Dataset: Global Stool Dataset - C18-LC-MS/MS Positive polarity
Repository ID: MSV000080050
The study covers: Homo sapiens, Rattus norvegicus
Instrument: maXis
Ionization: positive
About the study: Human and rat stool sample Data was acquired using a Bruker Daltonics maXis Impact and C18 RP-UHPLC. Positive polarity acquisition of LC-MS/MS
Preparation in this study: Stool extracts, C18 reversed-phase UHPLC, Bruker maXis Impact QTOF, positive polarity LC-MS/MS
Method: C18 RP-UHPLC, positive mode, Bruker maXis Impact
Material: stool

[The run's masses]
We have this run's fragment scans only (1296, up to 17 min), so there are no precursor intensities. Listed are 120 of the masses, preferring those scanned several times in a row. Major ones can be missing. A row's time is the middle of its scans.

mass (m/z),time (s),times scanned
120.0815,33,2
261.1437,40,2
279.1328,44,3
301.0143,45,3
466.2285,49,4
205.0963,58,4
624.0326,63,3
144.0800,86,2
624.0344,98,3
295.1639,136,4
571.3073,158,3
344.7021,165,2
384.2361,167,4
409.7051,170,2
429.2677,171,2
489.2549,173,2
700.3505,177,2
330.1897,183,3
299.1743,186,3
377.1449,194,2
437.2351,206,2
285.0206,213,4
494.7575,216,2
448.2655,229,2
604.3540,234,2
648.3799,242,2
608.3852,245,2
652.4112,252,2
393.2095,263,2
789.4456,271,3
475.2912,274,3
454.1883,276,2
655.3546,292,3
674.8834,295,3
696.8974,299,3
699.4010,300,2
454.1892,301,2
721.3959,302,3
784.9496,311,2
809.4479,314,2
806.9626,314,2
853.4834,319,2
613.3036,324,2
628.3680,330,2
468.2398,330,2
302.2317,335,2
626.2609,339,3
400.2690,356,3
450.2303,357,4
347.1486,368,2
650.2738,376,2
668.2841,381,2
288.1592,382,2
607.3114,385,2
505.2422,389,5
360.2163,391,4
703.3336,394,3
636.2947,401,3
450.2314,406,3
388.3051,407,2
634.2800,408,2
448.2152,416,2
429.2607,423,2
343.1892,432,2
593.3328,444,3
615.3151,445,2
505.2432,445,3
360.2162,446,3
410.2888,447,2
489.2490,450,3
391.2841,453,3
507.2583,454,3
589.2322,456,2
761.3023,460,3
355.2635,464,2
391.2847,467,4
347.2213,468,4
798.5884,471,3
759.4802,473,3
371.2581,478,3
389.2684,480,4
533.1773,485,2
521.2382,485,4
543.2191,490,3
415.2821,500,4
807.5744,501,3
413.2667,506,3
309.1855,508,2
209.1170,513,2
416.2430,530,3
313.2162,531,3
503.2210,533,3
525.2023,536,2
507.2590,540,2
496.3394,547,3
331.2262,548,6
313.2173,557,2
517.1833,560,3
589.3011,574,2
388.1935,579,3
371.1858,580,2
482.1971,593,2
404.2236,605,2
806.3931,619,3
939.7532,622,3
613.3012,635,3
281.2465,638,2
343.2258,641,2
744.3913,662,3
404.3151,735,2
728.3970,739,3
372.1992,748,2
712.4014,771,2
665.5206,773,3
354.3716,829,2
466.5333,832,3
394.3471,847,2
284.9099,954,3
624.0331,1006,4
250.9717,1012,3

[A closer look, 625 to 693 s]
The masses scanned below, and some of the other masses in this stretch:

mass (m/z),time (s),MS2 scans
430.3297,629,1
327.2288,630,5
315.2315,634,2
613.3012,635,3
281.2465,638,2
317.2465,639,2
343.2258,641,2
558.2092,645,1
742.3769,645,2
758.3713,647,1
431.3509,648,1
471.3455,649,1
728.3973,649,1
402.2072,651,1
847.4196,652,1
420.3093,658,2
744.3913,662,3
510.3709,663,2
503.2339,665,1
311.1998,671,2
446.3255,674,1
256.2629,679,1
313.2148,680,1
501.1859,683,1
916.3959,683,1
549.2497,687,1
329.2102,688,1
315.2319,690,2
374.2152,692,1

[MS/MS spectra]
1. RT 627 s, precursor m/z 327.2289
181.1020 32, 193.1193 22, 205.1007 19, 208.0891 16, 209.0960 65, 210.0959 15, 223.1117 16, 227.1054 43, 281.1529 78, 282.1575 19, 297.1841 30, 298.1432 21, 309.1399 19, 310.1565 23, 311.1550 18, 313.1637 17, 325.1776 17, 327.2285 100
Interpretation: Tentative composition C20H32NaO2+. This scan alone may not settle the call. Much of the strong signal is not assigned to this ion.

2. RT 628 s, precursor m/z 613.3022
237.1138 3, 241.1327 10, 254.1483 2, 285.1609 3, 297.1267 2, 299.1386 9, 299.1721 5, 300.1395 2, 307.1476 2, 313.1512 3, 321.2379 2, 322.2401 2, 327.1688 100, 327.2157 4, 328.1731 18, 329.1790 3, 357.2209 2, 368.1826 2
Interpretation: Tentative composition C35H41N4O6+. Estimated probability 0.83. Likely class: Tetrapyrroles and derivatives.
Assigned peaks:
- 241.1327 C15H17N2O+
- 299.1386 C17H19N2O3+
- 327.1688 C19H23N2O3+

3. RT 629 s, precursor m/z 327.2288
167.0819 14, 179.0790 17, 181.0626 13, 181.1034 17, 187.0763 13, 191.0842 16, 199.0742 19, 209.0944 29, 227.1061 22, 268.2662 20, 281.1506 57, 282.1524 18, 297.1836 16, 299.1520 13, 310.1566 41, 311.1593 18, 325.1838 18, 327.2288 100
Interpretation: Tentative composition C20H32NaO2+. This scan alone may not settle the call. Much of the strong signal is not assigned to this ion.

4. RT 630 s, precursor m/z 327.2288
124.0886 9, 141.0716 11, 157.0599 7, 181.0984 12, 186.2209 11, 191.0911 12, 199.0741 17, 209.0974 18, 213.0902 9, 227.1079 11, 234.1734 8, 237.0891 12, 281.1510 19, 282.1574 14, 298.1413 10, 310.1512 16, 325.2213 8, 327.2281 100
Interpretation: Tentative composition C20H32NaO2+. This scan alone may not settle the call.

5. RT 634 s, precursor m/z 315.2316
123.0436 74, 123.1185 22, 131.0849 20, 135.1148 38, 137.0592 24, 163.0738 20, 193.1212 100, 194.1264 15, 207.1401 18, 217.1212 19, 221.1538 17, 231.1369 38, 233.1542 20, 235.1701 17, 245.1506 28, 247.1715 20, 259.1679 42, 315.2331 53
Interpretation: Likely formula C21H30O2 ([M+H]+, ion C21H31O2+). Estimated probability 0.93.
Chance of each structure for C21H30O2 [M+H]+:
- Cannabidiol, C=C(C)C1CCC(C)=CC1c1c(O)cc(CCCCC)cc1O (0.17)
- delta9-Tetrahydrocannabinol, CCCCCc1cc(O)c2c(c1)OC(C)(C)C1CCC(C)=CC21 (0.15)
- Abnormal cannabidiol, C=C(C)C1CCC(C)=CC1c1c(O)cc(O)cc1CCCCC (0.08)
- Isotetrahydrocannabinol, C=C(C)C1CCC2(C)CC1c1c(O)cc(CCCCC)cc1O2 (0.06)
- CC=CC1CCC(C)=CC1c1c(O)cc(CCCCC)cc1O (0.04)
- other (0.50)
Assigned peaks:
- 123.0436 C7H7O2+
- 131.0849 C10H11+
- 137.0592 C8H9O2+
- 163.0738 C10H11O2+
- 193.1212 C12H17O2+
- 217.1212 C14H17O2+ (C7H14 lost)
- 221.1538 C14H21O2+ (C7H10 lost)
- 231.1369 C15H19O2+ (C6H12 lost)
- 233.1542 C15H21O2+ (C6H10 lost)
- 259.1679 C17H23O2+ (C4H8 lost)
- 315.2331 C21H31O2+ (precursor)

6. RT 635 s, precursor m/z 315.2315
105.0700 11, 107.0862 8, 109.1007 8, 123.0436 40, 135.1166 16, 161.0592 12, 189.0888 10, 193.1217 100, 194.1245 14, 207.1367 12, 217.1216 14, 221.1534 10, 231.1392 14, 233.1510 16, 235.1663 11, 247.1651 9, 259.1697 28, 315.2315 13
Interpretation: Likely formula C21H30O2 ([M+H]+, ion C21H31O2+). Estimated probability 0.95.
Chance of each structure for C21H30O2 [M+H]+:
- Cannabidiol, C=C(C)C1CCC(C)=CC1c1c(O)cc(CCCCC)cc1O (0.17)
- delta9-Tetrahydrocannabinol, CCCCCc1cc(O)c2c(c1)OC(C)(C)C1CCC(C)=CC21 (0.15)
- Abnormal cannabidiol, C=C(C)C1CCC(C)=CC1c1c(O)cc(O)cc1CCCCC (0.08)
- Isotetrahydrocannabinol, C=C(C)C1CCC2(C)CC1c1c(O)cc(CCCCC)cc1O2 (0.06)
- CC=CC1CCC(C)=CC1c1c(O)cc(CCCCC)cc1O (0.04)
- other (0.50)
Assigned peaks:
- 105.0700 C8H9+
- 107.0862 C8H11+
- 109.1007 C8H13+
- 123.0436 C7H7O2+
- 135.1166 C10H15+
- 161.0592 C10H9O2+
- 193.1217 C12H17O2+
- 207.1367 C13H19O2+
- 217.1216 C14H17O2+ (C7H14 lost)
- 221.1534 C14H21O2+ (C7H10 lost)
- 259.1697 C17H23O2+ (C4H8 lost)
- 315.2315 C21H31O2+ (precursor)

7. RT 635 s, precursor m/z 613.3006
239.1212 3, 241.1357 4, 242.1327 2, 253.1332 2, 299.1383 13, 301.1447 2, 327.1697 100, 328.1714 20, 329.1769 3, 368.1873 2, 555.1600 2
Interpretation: Tentative composition C35H41N4O6+. Estimated probability 0.83. Likely class: Tetrapyrroles and derivatives.
Assigned peaks:
- 299.1383 C17H19N2O3+
- 327.1697 C19H23N2O3+

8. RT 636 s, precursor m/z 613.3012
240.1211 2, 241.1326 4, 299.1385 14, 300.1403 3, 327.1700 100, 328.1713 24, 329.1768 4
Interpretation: Tentative composition C35H41N4O6+. Estimated probability 0.83. Likely class: Tetrapyrroles and derivatives.
Assigned peaks:
- 241.1326 C15H17N2O+
- 299.1385 C17H19N2O3+
- 327.1700 C19H23N2O3+

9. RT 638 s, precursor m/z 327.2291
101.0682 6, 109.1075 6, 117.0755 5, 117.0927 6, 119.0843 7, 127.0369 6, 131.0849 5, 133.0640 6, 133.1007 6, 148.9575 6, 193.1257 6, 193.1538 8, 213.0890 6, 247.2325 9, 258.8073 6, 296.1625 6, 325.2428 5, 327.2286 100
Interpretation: Tentative composition C20H32NaO2+. This scan alone may not settle the call.

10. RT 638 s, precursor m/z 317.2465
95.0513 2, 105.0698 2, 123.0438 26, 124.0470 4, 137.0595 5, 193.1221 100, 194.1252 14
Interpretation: Likely formula C21H32O2 ([M+H]+, ion C21H33O2+). Estimated probability 0.81.
Chance of each structure for C21H32O2 [M+H]+:
- cannbigerol, CCCCCc1cc(O)c(CC=C(C)CCC=C(C)C)c(O)c1 (0.20)
- CCCCCc1cc(O)c2c(c1)OC(C)(C)CCCC(C)=CC2 (0.04)
- CCCCCc1cc(O)c2c(c1)OC1(C)CCCC(C)(C)C1C2 (0.03)
- other (0.73)
Assigned peaks:
- 123.0438 C7H7O2+
- 137.0595 C8H9O2+
- 193.1221 C12H17O2+

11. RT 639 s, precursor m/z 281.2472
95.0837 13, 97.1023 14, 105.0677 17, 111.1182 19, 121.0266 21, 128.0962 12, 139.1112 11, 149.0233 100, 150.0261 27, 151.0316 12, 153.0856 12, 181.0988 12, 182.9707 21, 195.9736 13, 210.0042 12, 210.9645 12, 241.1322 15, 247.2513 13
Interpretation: Tentative composition C18H33O2+. Much of the strong signal is not assigned to this ion.

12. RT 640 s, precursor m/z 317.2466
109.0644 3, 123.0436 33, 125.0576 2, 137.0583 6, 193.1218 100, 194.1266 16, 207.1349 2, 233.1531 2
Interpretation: Likely formula C21H32O2 ([M+H]+, ion C21H33O2+). Estimated probability 0.80.
Chance of each structure for C21H32O2 [M+H]+:
- cannbigerol, CCCCCc1cc(O)c(CC=C(C)CCC=C(C)C)c(O)c1 (0.20)
- CCCCCc1cc(O)c2c(c1)OC(C)(C)CCCC(C)=CC2 (0.04)
- CCCCCc1cc(O)c2c(c1)OC1(C)CCCC(C)(C)C1C2 (0.03)
- other (0.73)
Assigned peaks:
- 123.0436 C7H7O2+
- 137.0583 C8H9O2+
- 193.1218 C12H17O2+

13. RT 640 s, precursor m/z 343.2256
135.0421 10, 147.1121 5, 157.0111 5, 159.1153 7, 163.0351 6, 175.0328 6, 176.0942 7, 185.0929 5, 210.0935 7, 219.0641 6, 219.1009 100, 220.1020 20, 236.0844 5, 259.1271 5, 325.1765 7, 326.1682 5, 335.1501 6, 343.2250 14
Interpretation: Ion formula C22H31O3+; adduct and structure open. Estimated probability 0.99.
Chance of each structure for C22H32O4 [M+H-H2O]+:
- Cannabigerolic acid, CCCCCc1cc(O)c(CC=C(C)CCC=C(C)C)c(O)c1C(=O)O (0.10)
- other (0.90)
Assigned peaks:
- 159.1153 C12H15+
- 219.1009 C13H15O3+
- 343.2250 C22H31O3+ (precursor)

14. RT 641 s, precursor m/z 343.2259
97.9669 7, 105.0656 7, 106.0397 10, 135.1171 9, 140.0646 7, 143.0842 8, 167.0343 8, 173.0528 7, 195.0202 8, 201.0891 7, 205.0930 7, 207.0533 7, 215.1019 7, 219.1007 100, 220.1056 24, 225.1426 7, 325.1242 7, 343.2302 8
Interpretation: Ion formula C22H31O3+; adduct and structure open. Estimated probability 0.99.
Chance of each structure for C22H32O4 [M+H-H2O]+:
- Cannabigerolic acid, CCCCCc1cc(O)c(CC=C(C)CCC=C(C)C)c(O)c1C(=O)O (0.10)
- other (0.90)
Assigned peaks:
- 135.1171 C10H15+
- 143.0842 C11H11+
- 201.0891 C13H13O2+
- 219.1007 C13H15O3+

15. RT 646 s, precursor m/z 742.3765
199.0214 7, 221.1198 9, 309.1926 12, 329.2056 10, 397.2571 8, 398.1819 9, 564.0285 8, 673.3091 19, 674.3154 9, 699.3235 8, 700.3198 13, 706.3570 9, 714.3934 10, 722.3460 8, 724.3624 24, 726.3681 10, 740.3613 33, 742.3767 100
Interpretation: Formula only (level 4): C42H49F2N5O5, [M+H]+.
Assigned peaks:
- 673.3091 C42H41F2N3O3+•
- 699.3235 C39H43F2N5O5+•
- 706.3570 C42H46F2N5O3+ (2 H2O lost)
- 724.3624 C42H48F2N5O4+ (H2O lost)
- 742.3767 C42H50F2N5O5+ (precursor)

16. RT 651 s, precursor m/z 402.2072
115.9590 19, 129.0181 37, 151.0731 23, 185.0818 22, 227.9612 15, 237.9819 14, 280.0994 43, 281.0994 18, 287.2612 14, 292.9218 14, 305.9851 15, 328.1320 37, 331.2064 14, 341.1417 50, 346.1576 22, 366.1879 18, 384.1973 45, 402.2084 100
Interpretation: Losses from the precursor: H2O to 384.1973.

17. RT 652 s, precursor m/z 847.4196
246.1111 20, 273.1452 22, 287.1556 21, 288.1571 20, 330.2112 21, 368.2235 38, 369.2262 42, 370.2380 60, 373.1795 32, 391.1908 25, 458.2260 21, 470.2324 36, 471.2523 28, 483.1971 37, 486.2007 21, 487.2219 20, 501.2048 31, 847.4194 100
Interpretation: Unassigned.

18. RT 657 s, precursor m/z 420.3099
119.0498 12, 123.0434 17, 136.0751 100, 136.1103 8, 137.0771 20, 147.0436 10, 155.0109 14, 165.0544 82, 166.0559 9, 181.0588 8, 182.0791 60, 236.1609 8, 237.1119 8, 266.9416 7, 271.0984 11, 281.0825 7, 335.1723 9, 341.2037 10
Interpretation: [M+H]+ of C25H41NO4; probably Tyr-C16:0, CCCCCCCCCCCCCCCC(=O)NC(Cc1ccc(O)cc1)C(=O)O or a near isomer. Estimated probability 0.74. Likely class: Carboxylic acids and derivatives.
Chance of each structure for C25H41NO4 [M+H]+:
- Tyr-C16:0, CCCCCCCCCCCCCCCC(=O)NC(Cc1ccc(O)cc1)C(=O)O (0.34)
- ethyl 3-(4-hydroxyphenyl)-2-(tetradecanoylamino)propanoate, CCCCCCCCCCCCCC(=O)NC(Cc1ccc(O)cc1)C(=O)OCC (0.04)
- other (0.62)
Assigned peaks:
- 123.0434 C7H7O2+
- 136.0751 C8H10NO+
- 147.0436 C9H7O2+
- 165.0544 C9H9O3+
- 237.1119 C13H17O4+

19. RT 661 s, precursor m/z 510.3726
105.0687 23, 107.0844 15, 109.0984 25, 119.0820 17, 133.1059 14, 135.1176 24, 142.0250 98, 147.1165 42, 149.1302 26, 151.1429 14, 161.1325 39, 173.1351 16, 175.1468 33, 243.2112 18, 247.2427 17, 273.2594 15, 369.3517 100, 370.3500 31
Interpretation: [M+H]+ of C29H52NO4P; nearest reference CC(C)CCCC(C)C1CCC2C3CC=C4CC(OP(=O)(O)OCCN)CCC4(C)C3CCC12C, or a close isomer.
Assigned peaks:
- 105.0687 C8H9+
- 107.0844 C8H11+
- 142.0250 C2H9NO4P+
- 147.1165 C11H15+
- 161.1325 C12H17+
- 175.1468 C13H19+
- 243.2112 C18H27+
- 247.2427 C18H31+
- 369.3517 C27H45+

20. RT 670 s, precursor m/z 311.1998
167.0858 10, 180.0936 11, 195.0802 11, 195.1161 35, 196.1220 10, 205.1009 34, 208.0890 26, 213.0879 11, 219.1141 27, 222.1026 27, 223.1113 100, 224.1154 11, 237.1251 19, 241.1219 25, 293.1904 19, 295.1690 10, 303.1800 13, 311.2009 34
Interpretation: [M+H]+ of C21H26O2; probably Cannabinol, CCCCCc1cc(O)c2c(c1)OC(C)(C)c1ccc(C)cc1-2 or a near isomer. Estimated probability 0.89.
Chance of each structure for C21H26O2 [M+H]+:
- Cannabinol, CCCCCc1cc(O)c2c(c1)OC(C)(C)c1ccc(C)cc1-2 (0.22)
- 2,4,6-trimethyl-3-pentyl-6H-benzo[c]chromen-1-ol, CCCCCc1c(C)c(O)c2c(c1C)OC(C)c1ccccc1-2 (0.07)
- other (0.71)
Assigned peaks:
- 167.0858 C13H11+
- 180.0936 C14H12+•
- 195.0802 C14H11O+
- 195.1161 C15H15+
- 222.1026 C16H14O+•
- 223.1113 C16H15O+ (C5H12O lost)
- 237.1251 C17H17O+ (C4H10O lost)
- 241.1219 C16H17O2+ (C5H10 lost)
- 293.1904 C21H25O+ (H2O lost)
- 295.1690 C20H23O2+ (CH4 lost)
- 311.2009 C21H27O2+ (precursor)

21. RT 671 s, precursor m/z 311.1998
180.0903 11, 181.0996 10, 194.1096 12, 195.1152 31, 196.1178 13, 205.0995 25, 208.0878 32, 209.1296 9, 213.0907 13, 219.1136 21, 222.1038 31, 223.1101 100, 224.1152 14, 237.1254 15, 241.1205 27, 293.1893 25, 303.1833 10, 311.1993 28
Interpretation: Cannabinol, CCCCCc1cc(O)c2c(c1)OC(C)(C)c1ccc(C)cc1-2 or a close isomer (C21H26O2, [M+H]+). Estimated probability 0.90.
Chance of each structure for C21H26O2 [M+H]+:
- Cannabinol, CCCCCc1cc(O)c2c(c1)OC(C)(C)c1ccc(C)cc1-2 (0.22)
- 2,4,6-trimethyl-3-pentyl-6H-benzo[c]chromen-1-ol, CCCCCc1c(C)c(O)c2c(c1C)OC(C)c1ccccc1-2 (0.07)
- other (0.71)
Assigned peaks:
- 181.0996 C14H13+
- 194.1096 C15H14+•
- 195.1152 C15H15+
- 208.0878 C15H12O+•
- 213.0907 C14H13O2+ (C7H14 lost)
- 222.1038 C16H14O+•
- 223.1101 C16H15O+ (C5H12O lost)
- 237.1254 C17H17O+ (C4H10O lost)
- 241.1205 C16H17O2+ (C5H10 lost)
- 293.1893 C21H25O+ (H2O lost)
- 311.1993 C21H27O2+ (precursor)

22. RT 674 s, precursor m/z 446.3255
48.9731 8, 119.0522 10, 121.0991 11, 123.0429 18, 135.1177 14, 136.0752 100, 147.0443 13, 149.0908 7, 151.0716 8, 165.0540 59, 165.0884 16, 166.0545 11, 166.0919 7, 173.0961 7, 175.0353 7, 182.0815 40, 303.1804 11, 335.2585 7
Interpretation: Level 3: C27H43NO4 | [M+H]+ | FA 18:1 amide of tyrosine or isomer. (N-acyl amide).
Assigned peaks:
- 123.0429 C7H7O2+
- 136.0752 C8H10NO+
- 147.0443 C9H7O2+
- 165.0540 C9H9O3+
- 182.0815 C9H12NO3+

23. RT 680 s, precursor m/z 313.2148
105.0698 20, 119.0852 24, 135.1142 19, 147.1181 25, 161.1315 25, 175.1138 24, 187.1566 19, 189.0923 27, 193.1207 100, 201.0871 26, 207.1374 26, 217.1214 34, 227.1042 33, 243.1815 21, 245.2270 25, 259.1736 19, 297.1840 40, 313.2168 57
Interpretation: Tentative composition C21H29O2+.

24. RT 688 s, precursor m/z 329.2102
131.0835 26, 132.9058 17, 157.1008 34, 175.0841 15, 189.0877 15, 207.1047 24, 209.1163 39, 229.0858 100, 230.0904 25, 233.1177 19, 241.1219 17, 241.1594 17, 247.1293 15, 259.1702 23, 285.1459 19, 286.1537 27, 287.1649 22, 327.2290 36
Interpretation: Tentative composition C21H29O3+.

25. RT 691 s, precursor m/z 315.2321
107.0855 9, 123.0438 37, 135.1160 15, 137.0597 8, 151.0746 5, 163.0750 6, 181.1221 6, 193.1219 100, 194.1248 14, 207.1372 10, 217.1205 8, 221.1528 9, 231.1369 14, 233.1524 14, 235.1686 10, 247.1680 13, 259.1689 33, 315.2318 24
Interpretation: Likely formula C21H30O2 ([M+H]+, ion C21H31O2+). Estimated probability 0.99.
Chance of each structure for C21H30O2 [M+H]+:
- Cannabidiol, C=C(C)C1CCC(C)=CC1c1c(O)cc(CCCCC)cc1O (0.17)
- delta9-Tetrahydrocannabinol, CCCCCc1cc(O)c2c(c1)OC(C)(C)C1CCC(C)=CC21 (0.15)
- Abnormal cannabidiol, C=C(C)C1CCC(C)=CC1c1c(O)cc(O)cc1CCCCC (0.08)
- Isotetrahydrocannabinol, C=C(C)C1CCC2(C)CC1c1c(O)cc(CCCCC)cc1O2 (0.06)
- CC=CC1CCC(C)=CC1c1c(O)cc(CCCCC)cc1O (0.04)
- other (0.50)
Assigned peaks:
- 107.0855 C8H11+
- 123.0438 C7H7O2+
- 135.1160 C10H15+
- 137.0597 C8H9O2+
- 151.0746 C9H11O2+
- 163.0750 C10H11O2+
- 181.1221 C11H17O2+
- 193.1219 C12H17O2+
- 207.1372 C13H19O2+
- 217.1205 C14H17O2+ (C7H14 lost)
- 221.1528 C14H21O2+ (C7H10 lost)
- 231.1369 C15H19O2+ (C6H12 lost)
- 233.1524 C15H21O2+ (C6H10 lost)
- 235.1686 C15H23O2+ (C6H8 lost)
- 247.1680 C16H23O2+ (C5H8 lost)
- 259.1689 C17H23O2+ (C4H8 lost)
- 315.2318 C21H31O2+ (precursor)

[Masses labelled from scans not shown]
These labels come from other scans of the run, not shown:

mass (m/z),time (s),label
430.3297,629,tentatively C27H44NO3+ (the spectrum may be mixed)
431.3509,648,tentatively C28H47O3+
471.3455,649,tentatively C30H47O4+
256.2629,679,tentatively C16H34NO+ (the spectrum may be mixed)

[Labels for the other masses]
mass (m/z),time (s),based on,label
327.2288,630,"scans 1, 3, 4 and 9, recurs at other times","tentatively C20H32NaO2+ (the spectrum may be mixed) (perhaps background, or a peak's tail)"
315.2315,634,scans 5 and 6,probably C21H30O2 [M+H]+
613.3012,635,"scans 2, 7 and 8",tentatively C35H41N4O6+
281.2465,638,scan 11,tentatively C18H33O2+ (the spectrum may be mixed)
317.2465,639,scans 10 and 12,probably C21H32O2 [M+H]+
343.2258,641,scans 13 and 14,C22H31O3+
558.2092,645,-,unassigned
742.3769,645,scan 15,probably C42H49F2N5O5 [M+H]+
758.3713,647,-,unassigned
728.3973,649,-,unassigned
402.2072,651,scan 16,unassigned
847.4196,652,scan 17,unassigned
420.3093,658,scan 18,"likely Tyr-C16:0 or an isomer, C25H41NO4 [M+H]+"
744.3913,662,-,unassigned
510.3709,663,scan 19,"tentatively CC(C)CCCC(C)C1CCC2C3CC=C4CC(OP(=O)(O)OCCN)CCC4(C)C3CCC12C or an isomer, C29H52NO4P [M+H]+"
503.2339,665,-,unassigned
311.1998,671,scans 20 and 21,"likely Cannabinol or an isomer, C21H26O2 [M+H]+"
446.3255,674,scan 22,"tentatively FA 18:1 amide of tyrosine or an isomer, C27H43NO4 [M+H]+"
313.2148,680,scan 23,tentatively C21H29O2+
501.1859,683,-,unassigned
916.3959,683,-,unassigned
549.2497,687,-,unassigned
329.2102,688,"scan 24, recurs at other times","tentatively C21H29O3+ (perhaps background, or a peak's tail)"
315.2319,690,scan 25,probably C21H30O2 [M+H]+
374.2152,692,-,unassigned